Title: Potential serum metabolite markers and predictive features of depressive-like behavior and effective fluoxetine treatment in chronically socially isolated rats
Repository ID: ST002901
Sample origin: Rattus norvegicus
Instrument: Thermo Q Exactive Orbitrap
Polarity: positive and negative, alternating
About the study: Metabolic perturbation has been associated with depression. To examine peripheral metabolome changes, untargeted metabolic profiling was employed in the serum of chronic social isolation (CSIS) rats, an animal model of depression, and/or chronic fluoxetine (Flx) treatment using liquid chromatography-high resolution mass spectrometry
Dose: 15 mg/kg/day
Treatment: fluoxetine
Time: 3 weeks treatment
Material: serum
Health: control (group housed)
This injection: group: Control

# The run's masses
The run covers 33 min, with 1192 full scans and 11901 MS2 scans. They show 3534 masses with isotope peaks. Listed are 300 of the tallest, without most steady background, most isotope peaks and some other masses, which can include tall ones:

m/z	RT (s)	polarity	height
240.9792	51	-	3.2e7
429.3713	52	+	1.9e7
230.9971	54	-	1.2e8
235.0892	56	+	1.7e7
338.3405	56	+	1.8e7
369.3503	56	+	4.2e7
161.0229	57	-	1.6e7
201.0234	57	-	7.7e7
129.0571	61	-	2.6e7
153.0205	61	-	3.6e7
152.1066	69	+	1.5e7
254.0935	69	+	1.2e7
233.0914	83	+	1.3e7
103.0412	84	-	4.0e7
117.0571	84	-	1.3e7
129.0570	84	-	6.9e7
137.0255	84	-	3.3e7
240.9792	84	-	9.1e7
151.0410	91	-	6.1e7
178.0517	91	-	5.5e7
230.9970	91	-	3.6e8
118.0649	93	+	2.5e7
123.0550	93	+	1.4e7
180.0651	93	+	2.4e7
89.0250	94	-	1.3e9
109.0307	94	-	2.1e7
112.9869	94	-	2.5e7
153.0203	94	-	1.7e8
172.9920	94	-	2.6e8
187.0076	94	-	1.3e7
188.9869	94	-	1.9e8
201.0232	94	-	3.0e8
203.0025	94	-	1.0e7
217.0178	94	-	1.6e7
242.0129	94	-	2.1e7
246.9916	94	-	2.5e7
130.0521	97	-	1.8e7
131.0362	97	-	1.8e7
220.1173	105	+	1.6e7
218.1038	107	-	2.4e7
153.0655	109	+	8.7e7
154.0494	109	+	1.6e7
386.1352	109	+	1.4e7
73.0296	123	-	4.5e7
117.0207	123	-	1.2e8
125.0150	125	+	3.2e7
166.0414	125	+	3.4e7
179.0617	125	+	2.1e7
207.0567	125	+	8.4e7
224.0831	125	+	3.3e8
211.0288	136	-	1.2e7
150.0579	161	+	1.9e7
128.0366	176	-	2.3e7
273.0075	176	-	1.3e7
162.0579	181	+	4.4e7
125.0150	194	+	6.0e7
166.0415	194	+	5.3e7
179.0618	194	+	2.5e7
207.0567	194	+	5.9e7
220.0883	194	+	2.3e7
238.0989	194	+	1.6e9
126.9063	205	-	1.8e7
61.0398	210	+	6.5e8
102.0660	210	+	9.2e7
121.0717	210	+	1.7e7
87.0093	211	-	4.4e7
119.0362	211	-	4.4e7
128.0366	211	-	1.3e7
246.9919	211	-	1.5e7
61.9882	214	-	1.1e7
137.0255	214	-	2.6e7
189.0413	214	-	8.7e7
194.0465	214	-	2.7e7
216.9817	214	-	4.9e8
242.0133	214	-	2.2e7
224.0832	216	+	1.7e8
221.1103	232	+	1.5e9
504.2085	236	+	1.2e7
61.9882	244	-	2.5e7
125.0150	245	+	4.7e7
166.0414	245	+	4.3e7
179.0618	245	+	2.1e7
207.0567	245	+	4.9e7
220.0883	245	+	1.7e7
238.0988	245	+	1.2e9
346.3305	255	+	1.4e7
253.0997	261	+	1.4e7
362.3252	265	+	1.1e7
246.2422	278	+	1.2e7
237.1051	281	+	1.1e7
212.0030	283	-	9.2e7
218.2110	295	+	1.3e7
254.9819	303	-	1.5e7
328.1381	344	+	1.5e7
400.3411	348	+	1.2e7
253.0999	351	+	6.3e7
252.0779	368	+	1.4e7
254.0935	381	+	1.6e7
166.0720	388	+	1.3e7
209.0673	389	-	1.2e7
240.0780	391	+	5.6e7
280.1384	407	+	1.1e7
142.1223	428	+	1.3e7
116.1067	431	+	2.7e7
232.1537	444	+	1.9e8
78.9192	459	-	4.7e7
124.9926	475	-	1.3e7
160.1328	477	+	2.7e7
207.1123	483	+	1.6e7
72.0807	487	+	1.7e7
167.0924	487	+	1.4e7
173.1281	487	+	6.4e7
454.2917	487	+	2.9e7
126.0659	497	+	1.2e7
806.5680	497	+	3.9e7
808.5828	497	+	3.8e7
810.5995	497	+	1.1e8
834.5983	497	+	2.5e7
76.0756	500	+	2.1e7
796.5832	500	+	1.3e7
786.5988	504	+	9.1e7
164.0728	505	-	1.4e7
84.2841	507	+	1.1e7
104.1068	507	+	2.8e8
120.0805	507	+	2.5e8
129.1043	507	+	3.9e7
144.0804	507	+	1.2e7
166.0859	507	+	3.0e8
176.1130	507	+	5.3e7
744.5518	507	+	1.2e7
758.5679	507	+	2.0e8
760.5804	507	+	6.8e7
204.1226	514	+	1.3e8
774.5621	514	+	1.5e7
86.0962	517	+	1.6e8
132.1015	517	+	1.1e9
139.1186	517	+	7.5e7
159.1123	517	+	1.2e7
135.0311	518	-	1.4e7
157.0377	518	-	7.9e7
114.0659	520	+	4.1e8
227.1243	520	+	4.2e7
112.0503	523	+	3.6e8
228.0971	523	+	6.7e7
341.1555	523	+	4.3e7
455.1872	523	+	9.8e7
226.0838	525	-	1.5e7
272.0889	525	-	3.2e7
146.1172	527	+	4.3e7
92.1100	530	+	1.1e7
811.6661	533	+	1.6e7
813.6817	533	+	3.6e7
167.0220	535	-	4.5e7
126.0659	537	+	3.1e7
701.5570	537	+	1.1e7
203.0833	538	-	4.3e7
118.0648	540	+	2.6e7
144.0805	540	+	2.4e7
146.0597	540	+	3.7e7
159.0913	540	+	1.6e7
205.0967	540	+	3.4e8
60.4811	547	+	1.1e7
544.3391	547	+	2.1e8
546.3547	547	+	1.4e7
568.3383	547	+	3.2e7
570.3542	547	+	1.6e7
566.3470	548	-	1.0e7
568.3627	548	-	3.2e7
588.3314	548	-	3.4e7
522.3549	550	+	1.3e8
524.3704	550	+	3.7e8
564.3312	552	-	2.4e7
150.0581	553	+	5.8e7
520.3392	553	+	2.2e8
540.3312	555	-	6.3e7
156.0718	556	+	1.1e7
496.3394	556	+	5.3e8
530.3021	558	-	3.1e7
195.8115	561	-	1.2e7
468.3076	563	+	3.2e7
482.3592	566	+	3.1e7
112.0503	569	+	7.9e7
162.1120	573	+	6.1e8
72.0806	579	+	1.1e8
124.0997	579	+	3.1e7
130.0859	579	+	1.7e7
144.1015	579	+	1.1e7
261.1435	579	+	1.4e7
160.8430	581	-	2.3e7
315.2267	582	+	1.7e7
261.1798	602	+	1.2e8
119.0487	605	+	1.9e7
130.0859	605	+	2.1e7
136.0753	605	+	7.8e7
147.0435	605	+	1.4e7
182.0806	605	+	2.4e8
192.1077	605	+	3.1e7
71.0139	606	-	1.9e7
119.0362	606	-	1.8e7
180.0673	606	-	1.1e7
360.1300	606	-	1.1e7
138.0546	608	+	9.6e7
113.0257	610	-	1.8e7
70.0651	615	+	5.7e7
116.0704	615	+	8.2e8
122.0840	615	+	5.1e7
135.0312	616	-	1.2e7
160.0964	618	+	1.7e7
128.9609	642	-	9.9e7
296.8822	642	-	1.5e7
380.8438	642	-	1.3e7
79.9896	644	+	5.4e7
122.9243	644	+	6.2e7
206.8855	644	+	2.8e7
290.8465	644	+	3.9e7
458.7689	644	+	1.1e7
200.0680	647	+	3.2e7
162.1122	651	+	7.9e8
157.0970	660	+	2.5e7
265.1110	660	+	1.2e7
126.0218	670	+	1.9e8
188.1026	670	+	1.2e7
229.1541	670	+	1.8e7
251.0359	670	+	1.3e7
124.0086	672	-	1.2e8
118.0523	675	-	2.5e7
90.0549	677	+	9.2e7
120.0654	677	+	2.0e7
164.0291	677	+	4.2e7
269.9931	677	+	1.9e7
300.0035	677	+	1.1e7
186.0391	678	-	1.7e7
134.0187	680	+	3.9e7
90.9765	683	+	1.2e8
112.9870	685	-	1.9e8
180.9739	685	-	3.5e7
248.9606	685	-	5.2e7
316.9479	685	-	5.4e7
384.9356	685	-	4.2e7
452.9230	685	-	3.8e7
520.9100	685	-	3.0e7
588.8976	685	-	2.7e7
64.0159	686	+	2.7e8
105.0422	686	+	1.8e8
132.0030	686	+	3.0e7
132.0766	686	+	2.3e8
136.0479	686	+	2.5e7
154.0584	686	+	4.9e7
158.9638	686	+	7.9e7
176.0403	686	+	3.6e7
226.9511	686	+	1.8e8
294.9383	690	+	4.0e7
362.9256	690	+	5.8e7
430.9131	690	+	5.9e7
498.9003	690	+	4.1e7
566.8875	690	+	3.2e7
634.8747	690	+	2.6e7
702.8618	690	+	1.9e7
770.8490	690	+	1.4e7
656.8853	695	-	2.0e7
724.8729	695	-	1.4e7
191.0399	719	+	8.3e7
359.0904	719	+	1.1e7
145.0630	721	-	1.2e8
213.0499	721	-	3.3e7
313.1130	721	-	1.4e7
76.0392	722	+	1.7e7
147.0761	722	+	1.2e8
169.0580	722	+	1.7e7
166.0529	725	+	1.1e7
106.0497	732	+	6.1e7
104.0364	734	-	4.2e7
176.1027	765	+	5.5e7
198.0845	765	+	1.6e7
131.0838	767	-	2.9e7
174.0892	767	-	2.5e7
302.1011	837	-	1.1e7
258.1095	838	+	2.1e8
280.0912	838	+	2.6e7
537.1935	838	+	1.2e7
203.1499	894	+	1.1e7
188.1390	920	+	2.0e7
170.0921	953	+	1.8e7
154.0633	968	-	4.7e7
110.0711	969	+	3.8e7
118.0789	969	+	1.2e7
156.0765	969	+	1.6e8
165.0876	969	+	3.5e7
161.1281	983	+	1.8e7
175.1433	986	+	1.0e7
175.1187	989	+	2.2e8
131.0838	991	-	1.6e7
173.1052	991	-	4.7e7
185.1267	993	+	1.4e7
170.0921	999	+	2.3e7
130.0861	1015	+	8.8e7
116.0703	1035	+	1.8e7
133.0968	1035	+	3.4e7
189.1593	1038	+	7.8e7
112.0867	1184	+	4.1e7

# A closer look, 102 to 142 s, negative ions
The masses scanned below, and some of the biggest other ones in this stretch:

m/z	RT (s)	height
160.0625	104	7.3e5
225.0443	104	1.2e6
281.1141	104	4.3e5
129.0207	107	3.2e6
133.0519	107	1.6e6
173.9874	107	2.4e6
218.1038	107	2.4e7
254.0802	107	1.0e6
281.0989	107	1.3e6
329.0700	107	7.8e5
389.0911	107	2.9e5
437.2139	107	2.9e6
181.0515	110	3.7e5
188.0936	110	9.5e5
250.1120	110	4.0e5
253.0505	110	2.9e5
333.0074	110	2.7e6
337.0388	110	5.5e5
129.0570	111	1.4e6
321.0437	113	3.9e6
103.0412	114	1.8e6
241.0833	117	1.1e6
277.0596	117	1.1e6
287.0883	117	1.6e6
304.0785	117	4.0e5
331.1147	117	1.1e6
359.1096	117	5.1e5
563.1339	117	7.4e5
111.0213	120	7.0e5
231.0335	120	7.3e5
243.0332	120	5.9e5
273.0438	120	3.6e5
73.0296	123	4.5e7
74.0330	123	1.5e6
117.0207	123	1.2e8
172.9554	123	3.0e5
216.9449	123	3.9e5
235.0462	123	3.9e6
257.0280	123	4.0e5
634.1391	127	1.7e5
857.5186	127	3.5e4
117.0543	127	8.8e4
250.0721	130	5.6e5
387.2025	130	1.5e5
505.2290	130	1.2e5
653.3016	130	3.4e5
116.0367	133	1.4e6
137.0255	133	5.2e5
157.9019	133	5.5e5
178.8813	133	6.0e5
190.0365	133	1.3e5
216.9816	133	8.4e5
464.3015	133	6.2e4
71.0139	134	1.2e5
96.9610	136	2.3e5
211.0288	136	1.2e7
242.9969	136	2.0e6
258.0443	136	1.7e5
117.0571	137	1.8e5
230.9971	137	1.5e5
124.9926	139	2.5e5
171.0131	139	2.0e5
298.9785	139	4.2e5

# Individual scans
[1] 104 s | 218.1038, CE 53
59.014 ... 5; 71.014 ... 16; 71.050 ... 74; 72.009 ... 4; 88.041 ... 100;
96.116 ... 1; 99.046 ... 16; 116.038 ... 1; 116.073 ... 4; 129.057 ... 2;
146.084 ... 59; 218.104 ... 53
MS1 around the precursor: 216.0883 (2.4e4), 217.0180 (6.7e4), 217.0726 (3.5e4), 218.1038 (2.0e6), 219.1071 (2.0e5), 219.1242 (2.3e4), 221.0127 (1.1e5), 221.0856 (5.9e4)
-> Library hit: pantothenic acid; C9H17NO5; [M-H]-; CC(C)(CO)C(O)C(=O)NCCC(=O)O. (Organic oxygen compounds / Organooxygen compounds).
Fragment ions:
218.104 = C9H16NO5- (precursor)
146.084 = C6H12NO3- loss of C3H4O2
129.057 = C6H9O3- loss of C3H7NO2
99.046 = C5H7O2-
88.041 = C3H6NO2-
72.009 = C2H2NO2-
71.050 = C4H7O-
71.014 = C3H3O2-
59.014 = C2H3O2- acetate or sugar cross-ring ion

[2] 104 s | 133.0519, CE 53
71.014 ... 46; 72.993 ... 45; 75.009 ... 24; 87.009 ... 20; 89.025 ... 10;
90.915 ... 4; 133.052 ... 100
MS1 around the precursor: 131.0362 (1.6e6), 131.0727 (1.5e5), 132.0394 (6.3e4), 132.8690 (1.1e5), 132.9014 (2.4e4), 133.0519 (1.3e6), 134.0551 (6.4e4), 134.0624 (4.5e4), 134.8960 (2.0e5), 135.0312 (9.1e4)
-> Losses from the precursor: C2H6O to 87.009.

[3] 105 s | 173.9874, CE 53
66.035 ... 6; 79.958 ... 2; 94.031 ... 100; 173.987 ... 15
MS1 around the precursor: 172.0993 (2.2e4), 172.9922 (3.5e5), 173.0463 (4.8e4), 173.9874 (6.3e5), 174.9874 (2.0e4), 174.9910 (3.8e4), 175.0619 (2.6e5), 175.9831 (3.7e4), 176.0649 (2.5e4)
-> Likely formula C5H5NO4S ([M-H]-, ion C5H4NO4S-). (p = 0.88).
Fragment ions:
173.987 = C5H4NO4S- (precursor)
94.031 = C5H4NO- loss of SO3
66.035 = C4H4N-
Candidates for C5H5NO4S [M-H]-, with the chance of each:
0.07 furan-2-ylmethylidenesulfamic acid, O=S(=O)(O)N=Cc1ccco1
0.05 2-oxopyridine-1-sulfonic acid, O=c1ccccn1S(=O)(=O)O
0.88 not listed

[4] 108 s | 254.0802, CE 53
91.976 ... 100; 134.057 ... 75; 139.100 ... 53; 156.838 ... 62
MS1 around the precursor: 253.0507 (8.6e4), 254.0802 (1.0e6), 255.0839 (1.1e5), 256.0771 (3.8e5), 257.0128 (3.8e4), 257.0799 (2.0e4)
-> Appears at about the same time as scan 1, and the two masses fit one molecule, C9H17NO5, as [M-H]- there and [M+Cl]- here. [M+Cl]- of C9H17NO5, probably pantothenic acid, CC(C)(CO)C(O)C(=O)NCCC(=O)O. (p = 0.86). Likely class: Organooxygen compounds. A better scan would help confirm this.
Candidates for C9H17NO5 [M+Cl]-, with the chance of each:
0.86 pantothenic acid, CC(C)(CO)C(O)C(=O)NCCC(=O)O
0.14 not listed

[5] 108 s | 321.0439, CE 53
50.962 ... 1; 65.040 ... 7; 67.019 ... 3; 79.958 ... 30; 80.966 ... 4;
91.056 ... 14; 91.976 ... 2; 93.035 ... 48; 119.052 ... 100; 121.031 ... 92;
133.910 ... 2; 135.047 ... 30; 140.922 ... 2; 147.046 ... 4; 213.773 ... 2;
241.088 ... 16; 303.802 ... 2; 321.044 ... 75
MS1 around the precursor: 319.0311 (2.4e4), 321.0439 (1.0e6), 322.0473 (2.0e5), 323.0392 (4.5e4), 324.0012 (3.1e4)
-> Ion formula C15H13O6S-; adduct and structure open.

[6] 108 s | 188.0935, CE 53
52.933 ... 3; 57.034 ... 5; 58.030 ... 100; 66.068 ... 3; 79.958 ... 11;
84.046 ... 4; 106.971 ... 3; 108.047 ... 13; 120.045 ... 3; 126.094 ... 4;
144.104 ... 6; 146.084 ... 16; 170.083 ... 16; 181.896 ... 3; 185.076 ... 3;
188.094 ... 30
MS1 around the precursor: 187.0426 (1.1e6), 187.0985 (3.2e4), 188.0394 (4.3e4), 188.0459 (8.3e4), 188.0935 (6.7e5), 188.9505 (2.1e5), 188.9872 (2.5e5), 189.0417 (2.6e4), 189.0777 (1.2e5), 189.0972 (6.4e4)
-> Likely formula C8H15NO4 ([M-H]-, ion C8H14NO4-). (p = 0.89). Likely class: Carboxylic acids and derivatives.
Fragment ions:
188.094 = C8H14NO4- (precursor)
170.083 = C8H12NO3- loss of H2O
146.084 = C6H12NO3- loss of C2H2O
144.104 = C7H14NO2- loss of CO2
108.047 = C6H6NO-
84.046 = C4H6NO-
58.030 = C2H4NO-
57.034 = C3H5O-

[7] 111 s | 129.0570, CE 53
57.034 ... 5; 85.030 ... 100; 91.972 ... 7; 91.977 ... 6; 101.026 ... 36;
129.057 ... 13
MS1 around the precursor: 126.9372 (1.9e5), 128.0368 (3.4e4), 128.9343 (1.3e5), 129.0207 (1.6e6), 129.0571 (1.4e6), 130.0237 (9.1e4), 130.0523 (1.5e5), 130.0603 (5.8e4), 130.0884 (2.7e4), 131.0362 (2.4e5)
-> Losses from the precursor: C2H4 to 101.026. The spectrum may be mixed.

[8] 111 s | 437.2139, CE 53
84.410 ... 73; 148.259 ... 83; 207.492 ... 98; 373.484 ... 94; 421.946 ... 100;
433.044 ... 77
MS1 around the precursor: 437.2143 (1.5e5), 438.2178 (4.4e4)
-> Appears at about the same time as scan 1, and together they fit one molecule, C9H17NO5, as [M-H]- there and [2M-H]- here. So this ion is probably C18H33N2O10-.

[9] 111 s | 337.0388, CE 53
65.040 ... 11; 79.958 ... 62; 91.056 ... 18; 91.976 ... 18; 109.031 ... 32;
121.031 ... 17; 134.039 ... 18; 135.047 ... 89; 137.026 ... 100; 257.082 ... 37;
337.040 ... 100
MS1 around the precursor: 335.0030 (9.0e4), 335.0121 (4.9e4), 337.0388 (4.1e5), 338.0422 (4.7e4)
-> Ion formula C15H13O7S-; adduct and structure open. A better scan would help confirm this.

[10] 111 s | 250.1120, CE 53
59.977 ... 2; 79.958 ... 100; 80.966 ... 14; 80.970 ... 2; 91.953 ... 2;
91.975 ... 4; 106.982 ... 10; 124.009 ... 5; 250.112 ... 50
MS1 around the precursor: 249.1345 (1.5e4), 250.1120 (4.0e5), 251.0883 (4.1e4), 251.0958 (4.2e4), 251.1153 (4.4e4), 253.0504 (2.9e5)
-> Likely calcium adduct ion: CaC12H20NO2-. (p = 0.65)

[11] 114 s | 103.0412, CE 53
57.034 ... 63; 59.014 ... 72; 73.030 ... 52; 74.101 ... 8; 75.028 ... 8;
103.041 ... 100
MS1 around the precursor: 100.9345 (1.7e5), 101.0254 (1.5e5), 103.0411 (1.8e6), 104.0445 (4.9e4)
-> No confident match or formula.

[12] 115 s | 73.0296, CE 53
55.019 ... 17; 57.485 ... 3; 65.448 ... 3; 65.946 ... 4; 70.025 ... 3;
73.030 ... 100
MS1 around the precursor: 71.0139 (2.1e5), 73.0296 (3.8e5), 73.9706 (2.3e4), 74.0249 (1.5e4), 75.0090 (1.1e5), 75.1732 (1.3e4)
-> Ion formula probably C3H5O2-. A better scan would help confirm this. (p = 0.87).
Fragment ions:
73.030 = C3H5O2- (precursor)
55.019 = C3H3O- loss of H2O
Candidates for C3H6O2 [M-H]-, with the chance of each:
0.16 propionate, CCC(=O)O
0.06 Hydroxyacetone, CC(=O)CO
0.78 not listed

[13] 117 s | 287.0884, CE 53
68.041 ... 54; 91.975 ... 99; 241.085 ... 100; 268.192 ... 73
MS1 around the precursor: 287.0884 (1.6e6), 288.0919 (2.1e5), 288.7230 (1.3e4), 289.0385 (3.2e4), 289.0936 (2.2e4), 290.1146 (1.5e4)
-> Ion formula probably C11H15N2O7-. A better scan would help confirm this.

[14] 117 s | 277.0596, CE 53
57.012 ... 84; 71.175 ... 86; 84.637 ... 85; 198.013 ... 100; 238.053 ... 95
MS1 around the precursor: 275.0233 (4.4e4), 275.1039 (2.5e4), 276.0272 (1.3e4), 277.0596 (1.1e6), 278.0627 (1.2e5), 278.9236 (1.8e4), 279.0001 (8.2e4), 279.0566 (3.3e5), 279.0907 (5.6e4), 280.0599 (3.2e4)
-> Comes out with scan 13, and the two masses fit one molecule, C10H14N2O5, as [M+HCOO]- there and [M+Cl]- here. From this scan alone: Ion formula probably C7H17O9S-. A better scan would help confirm this. Much of the strong signal is not assigned to this ion.

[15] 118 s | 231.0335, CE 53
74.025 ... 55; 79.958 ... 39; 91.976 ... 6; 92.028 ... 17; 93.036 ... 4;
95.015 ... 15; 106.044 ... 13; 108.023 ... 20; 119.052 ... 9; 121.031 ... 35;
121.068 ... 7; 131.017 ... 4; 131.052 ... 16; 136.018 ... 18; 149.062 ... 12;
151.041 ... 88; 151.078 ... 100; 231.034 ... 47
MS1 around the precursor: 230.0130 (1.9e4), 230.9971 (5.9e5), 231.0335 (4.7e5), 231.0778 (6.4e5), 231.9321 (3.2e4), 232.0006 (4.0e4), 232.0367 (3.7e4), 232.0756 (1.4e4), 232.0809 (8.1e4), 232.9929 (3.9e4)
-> Ion formula probably C9H11O5S-. (p = 0.66) The spectrum may be mixed.
Fragment ions:
231.034 = C9H11O5S- (precursor)
151.078 = C9H11O2- loss of SO3
151.041 = C8H7O3- loss of CH4O2S
149.062 = C9H9O2- loss of H2O3S
136.018 = C7H4O3-•
131.052 = C9H7O-
121.031 = C7H5O2-
119.052 = C8H7O-
95.015 = C5H3O2-
92.028 = C6H4O-•

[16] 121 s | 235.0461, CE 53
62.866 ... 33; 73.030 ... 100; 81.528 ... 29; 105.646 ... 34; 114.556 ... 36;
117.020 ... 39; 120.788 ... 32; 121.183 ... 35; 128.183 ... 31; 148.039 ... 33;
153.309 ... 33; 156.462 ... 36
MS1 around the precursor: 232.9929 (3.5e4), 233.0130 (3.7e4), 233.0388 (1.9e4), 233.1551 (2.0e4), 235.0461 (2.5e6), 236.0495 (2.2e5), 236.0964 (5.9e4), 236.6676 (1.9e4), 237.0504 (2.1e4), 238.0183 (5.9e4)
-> Ion formula C8H11O8-; adduct and structure open. A better scan would help confirm this. Much of the strong signal is not assigned to this ion.

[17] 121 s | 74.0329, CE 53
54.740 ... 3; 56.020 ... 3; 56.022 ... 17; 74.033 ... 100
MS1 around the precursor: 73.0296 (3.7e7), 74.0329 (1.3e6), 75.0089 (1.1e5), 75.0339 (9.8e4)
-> Ion formula probably C3H5O2-. What was isolated is the M+1 isotope of that ion.

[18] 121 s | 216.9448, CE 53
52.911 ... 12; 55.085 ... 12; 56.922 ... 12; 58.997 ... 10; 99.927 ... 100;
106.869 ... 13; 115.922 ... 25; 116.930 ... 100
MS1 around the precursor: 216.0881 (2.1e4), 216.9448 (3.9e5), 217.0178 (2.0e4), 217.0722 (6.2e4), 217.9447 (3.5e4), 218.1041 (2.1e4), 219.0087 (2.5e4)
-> Reads as inorganic or metal-containing ion. (p = 0.80)

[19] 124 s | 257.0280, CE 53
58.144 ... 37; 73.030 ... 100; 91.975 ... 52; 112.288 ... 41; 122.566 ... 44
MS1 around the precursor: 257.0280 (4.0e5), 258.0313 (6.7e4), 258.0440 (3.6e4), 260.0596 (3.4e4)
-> Ion formula C8H10NaO8-; adduct and structure open. Another ion of the same compound would help confirm this. (p = 0.93).
Fragment ions:
73.030 = C3H5O2-

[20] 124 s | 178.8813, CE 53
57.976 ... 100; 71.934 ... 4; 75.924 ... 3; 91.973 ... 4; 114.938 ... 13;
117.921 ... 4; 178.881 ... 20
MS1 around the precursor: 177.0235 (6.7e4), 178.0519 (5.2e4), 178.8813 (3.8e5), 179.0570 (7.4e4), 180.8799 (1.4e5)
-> Reads as inorganic or metal-containing ion. A better scan would help confirm this. (p = 0.72)

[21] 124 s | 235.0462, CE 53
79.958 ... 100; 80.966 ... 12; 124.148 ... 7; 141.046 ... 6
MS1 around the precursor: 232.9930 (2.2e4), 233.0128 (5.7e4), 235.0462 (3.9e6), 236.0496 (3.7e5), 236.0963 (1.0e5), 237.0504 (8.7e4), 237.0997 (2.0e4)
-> Ion formula C8H11O8-; adduct and structure open. A better scan would help confirm this. Much of the strong signal is not assigned to this ion.

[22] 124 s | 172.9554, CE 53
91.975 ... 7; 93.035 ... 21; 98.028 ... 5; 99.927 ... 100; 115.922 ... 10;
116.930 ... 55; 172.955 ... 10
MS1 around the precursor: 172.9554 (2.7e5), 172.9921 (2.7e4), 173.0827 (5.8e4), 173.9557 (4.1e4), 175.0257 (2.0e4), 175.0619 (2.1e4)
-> Reads as inorganic or metal-containing ion. (p = 0.80)

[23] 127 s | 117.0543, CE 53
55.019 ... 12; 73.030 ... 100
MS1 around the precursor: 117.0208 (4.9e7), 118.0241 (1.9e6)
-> Likely formula C5H10O3 ([M-H]-, ion C5H9O3-). (p = 0.81) The spectrum may be mixed.
Fragment ions:
73.030 = C3H5O2- loss of C2H4O
55.019 = C3H3O- loss of C2H6O2
Candidates for C5H10O3 [M-H]-, with the chance of each:
0.32 3-Hydroxy-2-methyl-[S-(R,R)]-butanoic acid, CC(O)C(C)C(=O)O
0.06 pent-1-ene-2,3,4-triol, C=C(O)C(O)C(C)O
0.05 2-methylbut-3-ene-1,2,3-triol, C=C(O)C(C)(O)CO
0.57 not listed

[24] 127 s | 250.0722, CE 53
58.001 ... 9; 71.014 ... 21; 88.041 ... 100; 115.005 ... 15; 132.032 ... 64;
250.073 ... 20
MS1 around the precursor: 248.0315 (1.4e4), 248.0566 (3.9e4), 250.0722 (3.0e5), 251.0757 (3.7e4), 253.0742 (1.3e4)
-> Unassigned.

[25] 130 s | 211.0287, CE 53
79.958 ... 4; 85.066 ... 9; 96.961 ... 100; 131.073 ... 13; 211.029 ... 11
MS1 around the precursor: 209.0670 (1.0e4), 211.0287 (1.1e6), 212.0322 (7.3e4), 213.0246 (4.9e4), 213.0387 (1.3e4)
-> Reads as inorganic or metal-containing ion. (p = 0.80)

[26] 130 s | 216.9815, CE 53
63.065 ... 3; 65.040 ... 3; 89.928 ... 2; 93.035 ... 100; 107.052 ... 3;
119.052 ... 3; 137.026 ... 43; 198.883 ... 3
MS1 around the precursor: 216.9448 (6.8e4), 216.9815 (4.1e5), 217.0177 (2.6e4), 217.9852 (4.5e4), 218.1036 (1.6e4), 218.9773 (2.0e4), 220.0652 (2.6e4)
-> Ion formula probably C7H5O6S-. (p = 0.80). Likely class: Organic sulfuric acids and derivatives.
Fragment ions:
137.026 = C7H5O3- loss of SO3
93.035 = C6H5O-
Candidates for C7H6O6S [M-H]-, with the chance of each:
0.11 4-Hydroxybenzoic acid sulfate, O=C(O)c1ccc(OS(=O)(=O)O)cc1
0.10 3-Hydroxybenzoic acid sulfate, O=C(O)c1cccc(OS(=O)(=O)O)c1
0.79 not listed

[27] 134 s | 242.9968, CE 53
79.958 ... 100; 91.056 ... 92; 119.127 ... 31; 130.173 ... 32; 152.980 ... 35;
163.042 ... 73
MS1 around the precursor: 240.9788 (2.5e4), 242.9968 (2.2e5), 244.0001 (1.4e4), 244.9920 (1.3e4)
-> Ion formula probably C9H7O6S-. A better scan would help confirm this. (p = 0.73).
Fragment ions:
91.056 = C7H7-

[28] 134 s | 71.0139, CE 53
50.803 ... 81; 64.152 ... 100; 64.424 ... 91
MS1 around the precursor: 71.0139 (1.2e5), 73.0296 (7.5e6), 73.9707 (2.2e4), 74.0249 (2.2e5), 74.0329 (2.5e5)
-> Ion formula probably C3H3O2-. Another ion of the same compound would help confirm this. Much of the strong signal is not assigned to this ion.

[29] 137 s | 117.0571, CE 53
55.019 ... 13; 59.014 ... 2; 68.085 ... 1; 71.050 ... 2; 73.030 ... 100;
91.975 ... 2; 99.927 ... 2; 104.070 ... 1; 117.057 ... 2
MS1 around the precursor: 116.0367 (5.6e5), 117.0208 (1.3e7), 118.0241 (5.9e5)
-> Unknown. The spectrum may be mixed.

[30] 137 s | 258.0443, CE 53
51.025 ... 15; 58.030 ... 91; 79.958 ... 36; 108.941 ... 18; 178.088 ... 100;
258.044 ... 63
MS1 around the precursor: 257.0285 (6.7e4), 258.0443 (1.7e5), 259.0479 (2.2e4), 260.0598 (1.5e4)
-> Tentatively [4-(2-acetamidoethyl)phenyl] hydrogen sulfate, CC(=O)NCCc1ccc(OS(=O)(=O)O)cc1 (C10H13NO5S, [M-H]-). (p = 0.69). Likely class: Organic sulfuric acids and derivatives. A better scan would help confirm this.
Fragment ions:
258.044 = C10H12NO5S- (precursor)
178.088 = C10H12NO2- loss of SO3
58.030 = C2H4NO-
Candidates for C10H13NO5S [M-H]-, with the chance of each:
0.69 [4-(2-acetamidoethyl)phenyl] hydrogen sulfate, CC(=O)NCCc1ccc(OS(=O)(=O)O)cc1
0.31 not listed

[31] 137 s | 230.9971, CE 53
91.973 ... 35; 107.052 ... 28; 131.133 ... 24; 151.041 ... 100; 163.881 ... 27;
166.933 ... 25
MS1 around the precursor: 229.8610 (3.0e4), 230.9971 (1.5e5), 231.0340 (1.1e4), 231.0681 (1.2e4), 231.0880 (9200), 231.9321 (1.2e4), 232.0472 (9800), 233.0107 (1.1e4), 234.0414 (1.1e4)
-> Likely formula C8H8O6S ([M-H]-, ion C8H7O6S-). (p = 0.91). Likely class: Organic sulfuric acids and derivatives. A better scan would help confirm this.
Fragment ions:
151.041 = C8H7O3- loss of SO3
107.052 = C7H7O-

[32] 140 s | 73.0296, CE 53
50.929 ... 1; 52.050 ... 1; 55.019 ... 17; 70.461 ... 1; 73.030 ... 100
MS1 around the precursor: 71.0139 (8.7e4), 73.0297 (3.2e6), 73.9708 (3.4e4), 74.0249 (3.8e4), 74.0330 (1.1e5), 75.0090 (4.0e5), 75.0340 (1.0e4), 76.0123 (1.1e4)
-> Ion formula probably C3H5O2-. (p = 0.63).
Fragment ions:
73.030 = C3H5O2- (precursor)
55.019 = C3H3O- loss of H2O
Candidates for C3H6O2 [M-H]-, with the chance of each:
0.41 propionate, CCC(=O)O
0.05 Hydroxyacetone, CC(=O)CO
0.54 not listed

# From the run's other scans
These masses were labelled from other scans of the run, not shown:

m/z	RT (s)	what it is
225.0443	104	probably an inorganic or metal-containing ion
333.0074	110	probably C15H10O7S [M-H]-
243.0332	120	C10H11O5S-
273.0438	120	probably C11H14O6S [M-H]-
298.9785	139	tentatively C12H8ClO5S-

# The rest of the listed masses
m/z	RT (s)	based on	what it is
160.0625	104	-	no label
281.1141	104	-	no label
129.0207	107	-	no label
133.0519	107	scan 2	no label
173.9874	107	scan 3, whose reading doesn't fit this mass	no label
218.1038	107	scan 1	putatively pantothenic acid, C9H17NO5 [M-H]-
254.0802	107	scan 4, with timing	probably [M+Cl]- of the molecule that gives 218.1038 (putatively pantothenic acid)
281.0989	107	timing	probably [M+NO3]- of the molecule that gives 218.1038 (putatively pantothenic acid)
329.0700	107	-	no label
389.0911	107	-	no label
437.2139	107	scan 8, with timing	probably [2M-H]- of the molecule that gives 218.1038 (putatively pantothenic acid)
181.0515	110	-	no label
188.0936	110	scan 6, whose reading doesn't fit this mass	no label
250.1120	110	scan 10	probably a calcium adduct ion
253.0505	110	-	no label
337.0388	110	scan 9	probably C15H13O7S-
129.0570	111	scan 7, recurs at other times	no label (perhaps background, or a peak's tail)
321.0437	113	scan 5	probably C15H13O6S-
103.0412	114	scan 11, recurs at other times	no label (perhaps background, or a peak's tail)
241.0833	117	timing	probably [M-H]- of the molecule that gives 287.0883 (tentatively C10H14N2O5)
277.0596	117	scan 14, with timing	tentatively C7H17O9S- (the spectrum may be mixed), though it may just be [M+Cl]- of the molecule that gives 287.0883 (tentatively C10H14N2O5)
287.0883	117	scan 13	tentatively C11H15N2O7-, which with 241.0833 and 304.0785 fits [M+HCOO]- of C10H14N2O5
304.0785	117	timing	probably [M+NO3]- of the molecule that gives 287.0883 (tentatively C10H14N2O5)
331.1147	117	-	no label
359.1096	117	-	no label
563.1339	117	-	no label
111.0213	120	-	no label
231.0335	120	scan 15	tentatively C9H11O5S- (the spectrum may be mixed)
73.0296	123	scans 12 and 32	tentatively C3H5O2-
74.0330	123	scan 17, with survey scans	probably an isotope peak of 73.0296
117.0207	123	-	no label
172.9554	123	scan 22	probably an inorganic or metal-containing ion
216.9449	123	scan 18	probably an inorganic or metal-containing ion
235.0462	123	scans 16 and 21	probably C8H11O8- (the spectrum may be mixed)
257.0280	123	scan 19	probably C8H10NaO8-
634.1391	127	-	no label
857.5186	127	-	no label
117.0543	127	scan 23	probably C5H10O3 [M-H]- (the spectrum may be mixed)
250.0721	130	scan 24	no label
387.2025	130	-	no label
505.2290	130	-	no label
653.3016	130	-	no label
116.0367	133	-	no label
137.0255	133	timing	probably an in-source fragment of the molecule that gives 216.9816 (tentatively C7H5O6S-)
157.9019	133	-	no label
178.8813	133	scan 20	probably an inorganic or metal-containing ion
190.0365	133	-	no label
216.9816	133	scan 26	tentatively C7H5O6S-
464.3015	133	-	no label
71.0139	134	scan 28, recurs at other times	tentatively C3H3O2- (the spectrum may be mixed) (perhaps background, or a peak's tail)
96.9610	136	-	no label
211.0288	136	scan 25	probably an inorganic or metal-containing ion
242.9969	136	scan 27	tentatively C9H7O6S-
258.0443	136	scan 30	tentatively [4-(2-acetamidoethyl)phenyl] hydrogen sulfate, C10H13NO5S [M-H]-
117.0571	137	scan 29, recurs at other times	no label (perhaps background, or a peak's tail)
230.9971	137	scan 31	probably C8H8O6S [M-H]-
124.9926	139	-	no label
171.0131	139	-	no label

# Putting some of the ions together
- At 107 s, 4 masses probably come from one molecule, putatively pantothenic acid (C9H17NO5): 218.1038 [M-H]-, 254.0802 [M+Cl]-, 281.0989 [M+NO3]- and 437.2139 [2M-H]-.
- At 117 s, 3 masses probably come from one molecule, C10H14N2O5: 287.0883 [M+HCOO]-, 241.0833 [M-H]- and 304.0785 [M+NO3]-.